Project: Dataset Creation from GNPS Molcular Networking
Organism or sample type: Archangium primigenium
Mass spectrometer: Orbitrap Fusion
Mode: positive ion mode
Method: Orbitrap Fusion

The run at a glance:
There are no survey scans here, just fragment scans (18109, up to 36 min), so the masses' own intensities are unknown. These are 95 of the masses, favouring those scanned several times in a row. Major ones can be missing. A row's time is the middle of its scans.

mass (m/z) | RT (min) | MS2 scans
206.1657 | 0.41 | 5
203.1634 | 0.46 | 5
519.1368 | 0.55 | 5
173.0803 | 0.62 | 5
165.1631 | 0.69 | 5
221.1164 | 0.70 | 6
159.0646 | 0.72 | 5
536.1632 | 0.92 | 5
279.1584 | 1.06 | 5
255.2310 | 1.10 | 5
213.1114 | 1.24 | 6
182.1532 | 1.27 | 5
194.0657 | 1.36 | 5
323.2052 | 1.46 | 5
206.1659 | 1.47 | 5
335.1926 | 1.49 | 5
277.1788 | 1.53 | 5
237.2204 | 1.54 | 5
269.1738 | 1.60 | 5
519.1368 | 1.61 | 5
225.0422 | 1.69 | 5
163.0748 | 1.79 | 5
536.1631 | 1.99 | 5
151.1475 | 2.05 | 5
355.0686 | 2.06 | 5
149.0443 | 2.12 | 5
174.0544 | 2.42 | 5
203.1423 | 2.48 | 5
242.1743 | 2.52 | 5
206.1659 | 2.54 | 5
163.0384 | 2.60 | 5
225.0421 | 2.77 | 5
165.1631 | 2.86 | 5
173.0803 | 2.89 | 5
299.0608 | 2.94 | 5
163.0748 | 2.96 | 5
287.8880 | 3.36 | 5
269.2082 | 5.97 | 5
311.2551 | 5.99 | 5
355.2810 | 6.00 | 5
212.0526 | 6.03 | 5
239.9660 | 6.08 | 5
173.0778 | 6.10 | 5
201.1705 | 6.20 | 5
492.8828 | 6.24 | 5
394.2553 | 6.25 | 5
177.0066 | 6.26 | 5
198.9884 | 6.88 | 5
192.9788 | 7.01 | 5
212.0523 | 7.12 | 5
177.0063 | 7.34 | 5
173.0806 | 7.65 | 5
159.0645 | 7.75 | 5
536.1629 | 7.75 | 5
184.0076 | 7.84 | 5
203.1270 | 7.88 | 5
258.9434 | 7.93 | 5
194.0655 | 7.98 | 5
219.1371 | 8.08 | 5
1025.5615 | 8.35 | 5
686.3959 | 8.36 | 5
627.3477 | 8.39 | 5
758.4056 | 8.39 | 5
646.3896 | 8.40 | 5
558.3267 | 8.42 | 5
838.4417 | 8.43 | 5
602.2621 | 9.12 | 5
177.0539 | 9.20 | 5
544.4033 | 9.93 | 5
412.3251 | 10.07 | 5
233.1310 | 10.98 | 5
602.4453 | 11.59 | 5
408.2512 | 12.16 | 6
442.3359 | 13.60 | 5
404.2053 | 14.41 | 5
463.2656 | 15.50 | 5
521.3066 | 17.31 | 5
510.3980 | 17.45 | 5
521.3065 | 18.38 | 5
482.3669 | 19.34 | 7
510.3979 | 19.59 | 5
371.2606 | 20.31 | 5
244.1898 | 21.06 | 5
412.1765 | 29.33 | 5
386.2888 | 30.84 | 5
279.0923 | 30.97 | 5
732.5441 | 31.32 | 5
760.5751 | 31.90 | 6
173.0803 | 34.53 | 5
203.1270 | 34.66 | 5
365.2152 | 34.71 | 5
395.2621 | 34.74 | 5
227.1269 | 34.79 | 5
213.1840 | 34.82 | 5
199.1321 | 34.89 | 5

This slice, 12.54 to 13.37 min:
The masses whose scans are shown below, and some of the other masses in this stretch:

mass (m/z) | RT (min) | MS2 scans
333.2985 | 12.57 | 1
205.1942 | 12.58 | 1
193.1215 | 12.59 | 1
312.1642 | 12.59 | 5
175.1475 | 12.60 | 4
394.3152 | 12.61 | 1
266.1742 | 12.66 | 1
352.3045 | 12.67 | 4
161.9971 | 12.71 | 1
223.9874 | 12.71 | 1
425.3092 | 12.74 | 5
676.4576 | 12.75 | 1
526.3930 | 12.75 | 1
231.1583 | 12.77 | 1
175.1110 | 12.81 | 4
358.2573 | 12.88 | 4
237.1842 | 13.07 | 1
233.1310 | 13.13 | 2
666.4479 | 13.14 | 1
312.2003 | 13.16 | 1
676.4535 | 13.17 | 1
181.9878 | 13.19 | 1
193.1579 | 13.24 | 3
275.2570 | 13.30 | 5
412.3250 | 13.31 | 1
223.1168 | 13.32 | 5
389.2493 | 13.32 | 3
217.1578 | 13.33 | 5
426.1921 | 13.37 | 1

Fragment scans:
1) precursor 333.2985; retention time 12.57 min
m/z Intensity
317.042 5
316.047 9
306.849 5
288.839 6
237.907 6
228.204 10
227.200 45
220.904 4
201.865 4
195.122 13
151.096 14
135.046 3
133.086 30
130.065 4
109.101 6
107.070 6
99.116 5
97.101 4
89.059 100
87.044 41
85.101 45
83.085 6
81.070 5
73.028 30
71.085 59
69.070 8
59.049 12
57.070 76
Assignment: [M+H]+ of C19H40O4; a weak lead is 2-[2-(2-tridecoxyethoxy)ethoxy]ethanol, CCCCCCCCCCCCCOCCOCCOCCO or something close to it. Estimated probability 0.52.
Possible structures for C19H40O4 [M+H]+ (probability): 2-[2-(2-tridecoxyethoxy)ethoxy]ethanol, CCCCCCCCCCCCCOCCOCCOCCO, p=0.30; 2-[2-[2-(11-methyldodecoxy)ethoxy]ethoxy]ethanol, CC(C)CCCCCCCCCCOCCOCCOCCO, p=0.04; something else, p=0.66
Assigned peaks: 57.070 C4H9+; 59.049 C3H7O+; 69.070 C5H9+; 71.085 C5H11+; 73.028 C3H5O2+; 81.070 C6H9+; 83.085 C6H11+; 85.101 C6H13+; 87.044 C4H7O2+; 97.101 C7H13+; 99.116 C7H15+; 107.070 C4H11O3+; 109.101 C8H13+; 151.096 C6H15O4+

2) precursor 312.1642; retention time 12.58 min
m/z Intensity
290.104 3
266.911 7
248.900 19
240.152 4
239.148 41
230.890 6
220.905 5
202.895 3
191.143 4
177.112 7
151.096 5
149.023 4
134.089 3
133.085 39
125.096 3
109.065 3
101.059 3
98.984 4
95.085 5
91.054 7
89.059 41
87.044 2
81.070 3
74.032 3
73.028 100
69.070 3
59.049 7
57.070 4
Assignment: Likely formula C12H22O8 ([M+NH4]+, ion C12H26NO8+). Estimated probability 0.78.
Possible structures for C12H22O8 [M+NH4]+ (probability): O=COCCOCCOCCOCCOCCOC=O (in silico), p=0.14; O=C(O)CCOCCOCCOCCOCCC(=O)O, p=0.07; something else, p=0.79
Assigned peaks: 59.049 C3H7O+; 73.028 C3H5O2+; 89.059 C4H9O2+; 91.054 C7H7+; 95.085 C7H11+; 151.096 C6H15O4+; 177.112 C8H17O4+; 239.148 C10H23O6+ (C2H3NO2 lost)

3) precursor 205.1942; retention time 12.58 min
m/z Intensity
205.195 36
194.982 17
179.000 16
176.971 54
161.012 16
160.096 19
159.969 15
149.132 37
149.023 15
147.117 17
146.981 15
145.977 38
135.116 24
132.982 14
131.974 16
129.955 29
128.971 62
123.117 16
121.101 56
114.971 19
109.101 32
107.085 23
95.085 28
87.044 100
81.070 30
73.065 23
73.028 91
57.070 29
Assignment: Ion formula C15H25+; adduct and structure open. Much of the strong signal is not assigned to this ion.

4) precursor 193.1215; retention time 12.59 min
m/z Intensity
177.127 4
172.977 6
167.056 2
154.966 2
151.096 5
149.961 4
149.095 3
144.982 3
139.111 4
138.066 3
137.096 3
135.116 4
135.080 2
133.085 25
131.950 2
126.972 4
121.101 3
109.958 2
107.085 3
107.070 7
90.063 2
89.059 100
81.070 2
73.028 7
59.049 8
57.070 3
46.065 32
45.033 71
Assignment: Likely formula C12H16O2 ([M+H]+, ion C12H17O2+). Estimated probability 0.85.
Assigned peaks: 45.033 C2H5O+; 59.049 C3H7O+; 73.028 C3H5O2+; 135.116 C10H15+ (C2H2O2 lost)

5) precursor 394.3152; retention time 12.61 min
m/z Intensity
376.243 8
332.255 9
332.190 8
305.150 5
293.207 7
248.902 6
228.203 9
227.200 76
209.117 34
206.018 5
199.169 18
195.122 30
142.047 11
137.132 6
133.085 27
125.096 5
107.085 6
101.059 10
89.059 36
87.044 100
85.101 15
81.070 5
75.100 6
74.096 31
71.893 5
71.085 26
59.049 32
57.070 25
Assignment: Best ion formula, uncertain: C20H44NO6+. Estimated probability 0.84.
Assigned peaks: 57.070 C4H9+; 59.049 C3H7O+; 71.085 C5H11+; 81.070 C6H9+; 85.101 C6H13+; 87.044 C4H7O2+; 89.059 C4H9O2+; 101.059 C5H9O2+; 107.085 C8H11+; 125.096 C8H13O+; 137.132 C10H17+; 195.122 C8H19O5+; 199.169 C12H23O2+; 209.117 C12H17O3+

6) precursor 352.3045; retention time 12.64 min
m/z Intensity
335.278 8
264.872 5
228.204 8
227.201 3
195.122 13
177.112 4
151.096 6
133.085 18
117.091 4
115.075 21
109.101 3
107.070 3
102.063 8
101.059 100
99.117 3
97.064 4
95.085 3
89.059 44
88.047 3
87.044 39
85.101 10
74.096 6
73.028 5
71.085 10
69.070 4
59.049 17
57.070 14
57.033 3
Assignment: [M+NH4]+ of C18H38O5; a weak lead is 2-[2-[2-(2-decoxyethoxy)ethoxy]ethoxy]ethanol, CCCCCCCCCCOCCOCCOCCOCCO or something close to it. Estimated probability 0.51. Likely class: Organooxygen compounds.
Assigned peaks: 57.070 C4H9+; 59.049 C3H7O+; 71.085 C5H11+; 73.028 C3H5O2+; 85.101 C6H13+; 87.044 C4H7O2+; 97.064 C6H9O+; 101.059 C5H9O2+; 115.075 C6H11O2+; 117.091 C6H13O2+; 151.096 C6H15O4+; 195.122 C8H19O5+; 335.278 C18H39O5+ (NH3 lost)

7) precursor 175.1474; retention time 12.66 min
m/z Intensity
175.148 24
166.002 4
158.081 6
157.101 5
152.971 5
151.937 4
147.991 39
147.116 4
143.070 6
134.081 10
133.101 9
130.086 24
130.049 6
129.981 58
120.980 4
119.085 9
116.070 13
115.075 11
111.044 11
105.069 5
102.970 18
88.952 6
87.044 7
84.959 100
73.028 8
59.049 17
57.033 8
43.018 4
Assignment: Best ion formula, uncertain: C13H19+. Another ion of the same compound would help confirm this. Much of the strong signal is not assigned to this ion.

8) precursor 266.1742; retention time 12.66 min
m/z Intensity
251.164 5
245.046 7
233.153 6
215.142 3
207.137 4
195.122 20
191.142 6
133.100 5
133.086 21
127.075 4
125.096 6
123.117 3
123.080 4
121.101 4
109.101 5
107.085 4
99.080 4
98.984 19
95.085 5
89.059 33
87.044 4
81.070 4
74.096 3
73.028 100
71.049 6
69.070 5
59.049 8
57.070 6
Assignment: Likely formula C15H20O3 ([M+NH4]+, ion C15H24NO3+). Estimated probability 1.00.
Possible structures for C15H20O3 [M+NH4]+ (probability): Atractylenolide III, C=C1CCCC2(C)CC3(O)OC(=O)C(C)=C3CC12, p=0.12; something else, p=0.88
Assigned peaks: 57.070 C4H9+; 59.049 C3H7O+; 69.070 C5H9+; 71.049 C4H7O+; 73.028 C3H5O2+; 81.070 C6H9+; 95.085 C7H11+; 99.080 C6H11O+; 109.101 C8H13+; 121.101 C9H13+; 123.080 C8H11O+; 125.096 C8H13O+; 127.075 C7H11O2+; 191.142 C13H19O+ (C2H5NO2 lost)

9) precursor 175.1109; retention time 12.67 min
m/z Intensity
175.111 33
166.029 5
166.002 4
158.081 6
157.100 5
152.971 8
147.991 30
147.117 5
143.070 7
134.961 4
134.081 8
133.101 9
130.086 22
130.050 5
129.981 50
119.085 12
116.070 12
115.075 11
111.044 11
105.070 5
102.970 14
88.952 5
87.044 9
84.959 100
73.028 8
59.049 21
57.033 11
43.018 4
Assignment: Best ion formula, uncertain: C12H15O+. May be an in-source fragment. Much of the strong signal is not assigned to this ion.

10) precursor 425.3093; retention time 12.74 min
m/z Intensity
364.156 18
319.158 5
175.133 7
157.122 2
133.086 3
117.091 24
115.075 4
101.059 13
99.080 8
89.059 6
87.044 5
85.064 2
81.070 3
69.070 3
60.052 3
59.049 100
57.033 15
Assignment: Tentative: PPG (7) (C21H44O8, [M+H]+), CC(O)COC(C)COC(C)COC(C)COC(C)COC(C)COC(C)CO, or a close isomer.
Assigned peaks: 57.033 C3H5O+; 59.049 C3H7O+; 89.059 C4H9O2+; 99.080 C6H11O+; 115.075 C6H11O2+; 117.091 C6H13O2+; 175.133 C9H19O3+

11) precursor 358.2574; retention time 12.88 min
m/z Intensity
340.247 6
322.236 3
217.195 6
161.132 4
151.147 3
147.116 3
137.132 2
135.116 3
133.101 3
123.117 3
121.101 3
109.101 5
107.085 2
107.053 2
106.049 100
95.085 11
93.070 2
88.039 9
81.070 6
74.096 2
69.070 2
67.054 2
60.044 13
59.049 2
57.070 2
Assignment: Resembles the [M+H]+ spectrum of 3-hydroxytetradecanoyl serine (CCCCCCCCCCCC(O)CC(=O)NC(CO)C(=O)O, m/z 332.2431); the precursor differs by +C2H2. 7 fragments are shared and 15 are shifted. Formula C19H35NO5, [M+H]+. Probably C2H2 more (two carbons and a double bond); the site is not known. The link is tentative.
Assigned peaks: 57.070 C4H9+; 60.044 C2H6NO+; 67.054 C5H7+; 69.070 C5H9+; 81.070 C6H9+; 88.039 C3H6NO2+; 93.070 C7H9+; 95.085 C7H11+; 106.049 C3H8NO3+; 107.085 C8H11+; 109.101 C8H13+; 121.101 C9H13+; 123.117 C9H15+; 135.116 C10H15+; 137.132 C10H17+; 147.116 C11H15+; 161.132 C12H17+; 217.195 C16H25+; 322.236 C19H32NO3+ (2 H2O lost); 340.247 C19H34NO4+ (H2O lost)

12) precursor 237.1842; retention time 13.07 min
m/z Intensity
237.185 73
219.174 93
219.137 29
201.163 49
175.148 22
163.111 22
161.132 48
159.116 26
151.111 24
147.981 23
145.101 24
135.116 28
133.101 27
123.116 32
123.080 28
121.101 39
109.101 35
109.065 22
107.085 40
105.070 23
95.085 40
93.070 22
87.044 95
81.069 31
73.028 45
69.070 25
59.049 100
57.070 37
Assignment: Likely formula C15H24O2 ([M+H]+, ion C15H25O2+). Estimated probability 0.98.
Assigned peaks: 57.070 C4H9+; 59.049 C3H7O+; 69.070 C5H9+; 73.028 C3H5O2+; 81.069 C6H9+; 87.044 C4H7O2+; 93.070 C7H9+; 95.085 C7H11+; 105.070 C8H9+; 107.085 C8H11+; 109.065 C7H9O+; 109.101 C8H13+; 121.101 C9H13+; 123.080 C8H11O+; 123.116 C9H15+; 135.116 C10H15+; 151.111 C10H15O+ (C5H10O lost); 159.116 C12H15+; 161.132 C12H17+ (C3H8O2 lost); 163.111 C11H15O+ (C4H10O lost); 175.148 C13H19+ (C2H6O2 lost); 201.163 C15H21+ (2 H2O lost); 219.174 C15H23O+ (H2O lost); 237.185 precursor

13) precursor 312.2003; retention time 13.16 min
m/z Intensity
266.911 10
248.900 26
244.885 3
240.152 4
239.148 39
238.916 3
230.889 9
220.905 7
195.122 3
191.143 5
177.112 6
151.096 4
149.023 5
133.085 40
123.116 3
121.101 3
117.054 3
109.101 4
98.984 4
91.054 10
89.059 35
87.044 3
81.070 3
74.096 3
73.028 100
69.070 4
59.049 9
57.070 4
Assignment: Likely formula C13H26O7 ([M+NH4]+, ion C13H30NO7+). Estimated probability 0.96.
Assigned peaks: 59.049 C3H7O+; 69.070 C5H9+; 73.028 C3H5O2+; 89.059 C4H9O2+; 91.054 C7H7+; 177.112 C8H17O4+; 239.148 C10H23O6+ (C3H7NO lost)

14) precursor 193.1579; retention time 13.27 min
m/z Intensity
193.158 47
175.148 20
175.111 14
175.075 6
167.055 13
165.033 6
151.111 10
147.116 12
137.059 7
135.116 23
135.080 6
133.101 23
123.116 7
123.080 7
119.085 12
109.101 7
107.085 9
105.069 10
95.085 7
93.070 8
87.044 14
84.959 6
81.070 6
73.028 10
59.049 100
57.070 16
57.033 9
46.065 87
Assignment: Likely formula C13H20O ([M+H]+, ion C13H21O+). Estimated probability 0.80.
Assigned peaks: 57.033 C3H5O+; 57.070 C4H9+; 59.049 C3H7O+; 81.070 C6H9+; 93.070 C7H9+; 95.085 C7H11+ (C6H10O lost); 105.069 C8H9+ (C5H12O lost); 107.085 C8H11+ (C5H10O lost); 109.101 C8H13+ (C5H8O lost); 119.085 C9H11+ (C4H10O lost); 123.080 C8H11O+ (C5H10 lost); 123.116 C9H15+ (C4H6O lost); 135.080 C9H11O+ (C4H10 lost); 135.116 C10H15+ (C3H6O lost); 147.116 C11H15+ (C2H6O lost); 151.111 C10H15O+ (C3H6 lost); 175.148 C13H19+ (H2O lost); 193.158 precursor

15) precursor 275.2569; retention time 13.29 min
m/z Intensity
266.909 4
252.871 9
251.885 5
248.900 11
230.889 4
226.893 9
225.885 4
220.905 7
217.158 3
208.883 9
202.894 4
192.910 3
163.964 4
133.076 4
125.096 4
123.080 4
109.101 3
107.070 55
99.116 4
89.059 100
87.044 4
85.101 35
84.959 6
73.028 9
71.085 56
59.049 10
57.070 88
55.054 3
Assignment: Likely 2-(2-dodecoxyethoxy)ethanol, CCCCCCCCCCCCOCCOCCO or a close isomer (C16H34O3, [M+H]+). Estimated probability 0.77. Likely class: Organooxygen compounds.
Assigned peaks: 57.070 C4H9+; 59.049 C3H7O+; 71.085 C5H11+; 73.028 C3H5O2+; 85.101 C6H13+; 87.044 C4H7O2+; 99.116 C7H15+; 107.070 C4H11O3+

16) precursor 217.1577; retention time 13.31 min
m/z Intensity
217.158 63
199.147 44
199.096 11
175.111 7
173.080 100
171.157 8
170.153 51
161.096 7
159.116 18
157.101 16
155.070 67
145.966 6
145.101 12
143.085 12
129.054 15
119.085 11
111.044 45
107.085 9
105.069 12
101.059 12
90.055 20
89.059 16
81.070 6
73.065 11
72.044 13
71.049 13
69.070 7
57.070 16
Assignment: Best ion formula, uncertain: C15H21O+. Much of the strong signal is not assigned to this ion.

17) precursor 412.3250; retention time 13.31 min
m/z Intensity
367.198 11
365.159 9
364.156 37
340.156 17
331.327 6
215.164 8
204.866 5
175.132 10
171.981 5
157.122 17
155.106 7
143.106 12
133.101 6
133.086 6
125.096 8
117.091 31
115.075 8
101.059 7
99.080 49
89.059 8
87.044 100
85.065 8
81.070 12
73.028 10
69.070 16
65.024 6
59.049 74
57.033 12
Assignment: Likely formula C20H42O7 ([M+NH4]+, ion C20H46NO7+). Estimated probability 0.86.
Assigned peaks: 57.033 C3H5O+; 59.049 C3H7O+; 65.024 CH5O3+; 69.070 C5H9+; 73.028 C3H5O2+; 81.070 C6H9+; 85.065 C5H9O+; 87.044 C4H7O2+; 89.059 C4H9O2+; 99.080 C6H11O+; 101.059 C5H9O2+; 115.075 C6H11O2+; 117.091 C6H13O2+; 125.096 C8H13O+; 143.106 C8H15O2+; 155.106 C9H15O2+; 157.122 C9H17O2+; 175.132 C9H19O3+; 215.164 C12H23O3+

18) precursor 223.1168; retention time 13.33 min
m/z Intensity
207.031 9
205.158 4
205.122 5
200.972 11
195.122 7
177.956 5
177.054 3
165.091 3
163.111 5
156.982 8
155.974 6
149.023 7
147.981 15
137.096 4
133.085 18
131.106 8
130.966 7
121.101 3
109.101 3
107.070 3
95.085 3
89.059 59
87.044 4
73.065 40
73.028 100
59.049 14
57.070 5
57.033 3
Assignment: Tentatively 2-[2-[2-(2-hydroxyethoxy)ethoxy]ethoxy]ethyl formate, O=COCCOCCOCCOCCO (C9H18O6, [M+H]+). Estimated probability 0.50.
Possible structures for C9H18O6 [M+H]+ (probability): 2-[2-[2-(2-hydroxyethoxy)ethoxy]ethoxy]ethyl formate, O=COCCOCCOCCOCCO, p=0.50; something else, p=0.50
Assigned peaks: 57.070 C4H9+; 59.049 C3H7O+; 73.028 C3H5O2+; 73.065 C4H9O+; 89.059 C4H9O2+; 131.106 C7H15O2+ (C2H4O4 lost); 195.122 C8H19O5+ (CO lost)

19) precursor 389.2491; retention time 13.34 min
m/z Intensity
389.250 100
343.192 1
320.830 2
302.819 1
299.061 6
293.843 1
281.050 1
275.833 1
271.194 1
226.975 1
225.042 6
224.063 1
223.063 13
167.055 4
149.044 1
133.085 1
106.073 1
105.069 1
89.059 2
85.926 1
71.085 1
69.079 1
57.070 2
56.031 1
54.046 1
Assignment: Likely siloxane background ion. Estimated probability 0.95.

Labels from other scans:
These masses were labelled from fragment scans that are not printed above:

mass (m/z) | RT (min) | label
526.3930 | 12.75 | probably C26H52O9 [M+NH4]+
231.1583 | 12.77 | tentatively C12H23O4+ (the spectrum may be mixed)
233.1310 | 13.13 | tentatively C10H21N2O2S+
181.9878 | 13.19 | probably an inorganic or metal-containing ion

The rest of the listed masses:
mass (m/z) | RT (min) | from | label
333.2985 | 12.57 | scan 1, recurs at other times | tentatively 2-[2-(2-tridecoxyethoxy)ethoxy]ethanol or an isomer, C19H40O4 [M+H]+, usually a lab contaminant (perhaps background, or a peak's tail)
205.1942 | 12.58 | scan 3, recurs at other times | probably C15H25+ (the spectrum may be mixed) (perhaps background, or a peak's tail)
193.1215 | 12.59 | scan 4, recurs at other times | probably C12H16O2 [M+H]+ (perhaps background, or a peak's tail)
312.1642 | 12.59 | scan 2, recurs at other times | probably C12H22O8 [M+NH4]+ (perhaps background, or a peak's tail)
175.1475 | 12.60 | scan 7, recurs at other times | tentatively C13H19+ (the spectrum may be mixed) (perhaps background, or a peak's tail)
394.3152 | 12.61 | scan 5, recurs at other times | tentatively C20H44NO6+ (perhaps background, or a peak's tail)
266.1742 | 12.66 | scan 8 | probably C15H20O3 [M+NH4]+
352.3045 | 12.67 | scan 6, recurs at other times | tentatively 2-[2-[2-(2-decoxyethoxy)ethoxy]ethoxy]ethanol or an isomer, C18H38O5 [M+NH4]+, usually a lab contaminant (perhaps background, or a peak's tail)
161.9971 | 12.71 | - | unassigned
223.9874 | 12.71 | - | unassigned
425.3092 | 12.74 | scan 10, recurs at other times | tentatively PPG (7) or an isomer, C21H44O8 [M+H]+, usually a lab contaminant (perhaps background, or a peak's tail)
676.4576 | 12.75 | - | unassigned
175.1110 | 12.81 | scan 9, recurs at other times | tentatively C12H15O+ (the spectrum may be mixed) (perhaps background, or a peak's tail)
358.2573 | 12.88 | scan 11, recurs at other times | probably C19H35NO5 [M+H]+ (perhaps background, or a peak's tail)
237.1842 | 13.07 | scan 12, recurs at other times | probably C15H24O2 [M+H]+ (perhaps background, or a peak's tail)
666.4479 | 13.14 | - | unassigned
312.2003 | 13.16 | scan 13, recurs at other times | probably C13H26O7 [M+NH4]+ (perhaps background, or a peak's tail)
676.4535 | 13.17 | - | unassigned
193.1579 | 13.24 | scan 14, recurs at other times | probably C13H20O [M+H]+ (perhaps background, or a peak's tail)
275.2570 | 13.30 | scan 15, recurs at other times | likely 2-(2-dodecoxyethoxy)ethanol or an isomer, C16H34O3 [M+H]+, usually a lab contaminant (perhaps background, or a peak's tail)
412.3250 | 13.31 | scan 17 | probably C20H42O7 [M+NH4]+
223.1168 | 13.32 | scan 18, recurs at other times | tentatively 2-[2-[2-(2-hydroxyethoxy)ethoxy]ethoxy]ethyl formate, C9H18O6 [M+H]+, usually a lab contaminant (perhaps background, or a peak's tail)
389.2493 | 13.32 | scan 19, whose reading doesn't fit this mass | unassigned
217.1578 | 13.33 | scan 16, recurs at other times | tentatively C15H21O+ (the spectrum may be mixed) (perhaps background, or a peak's tail)
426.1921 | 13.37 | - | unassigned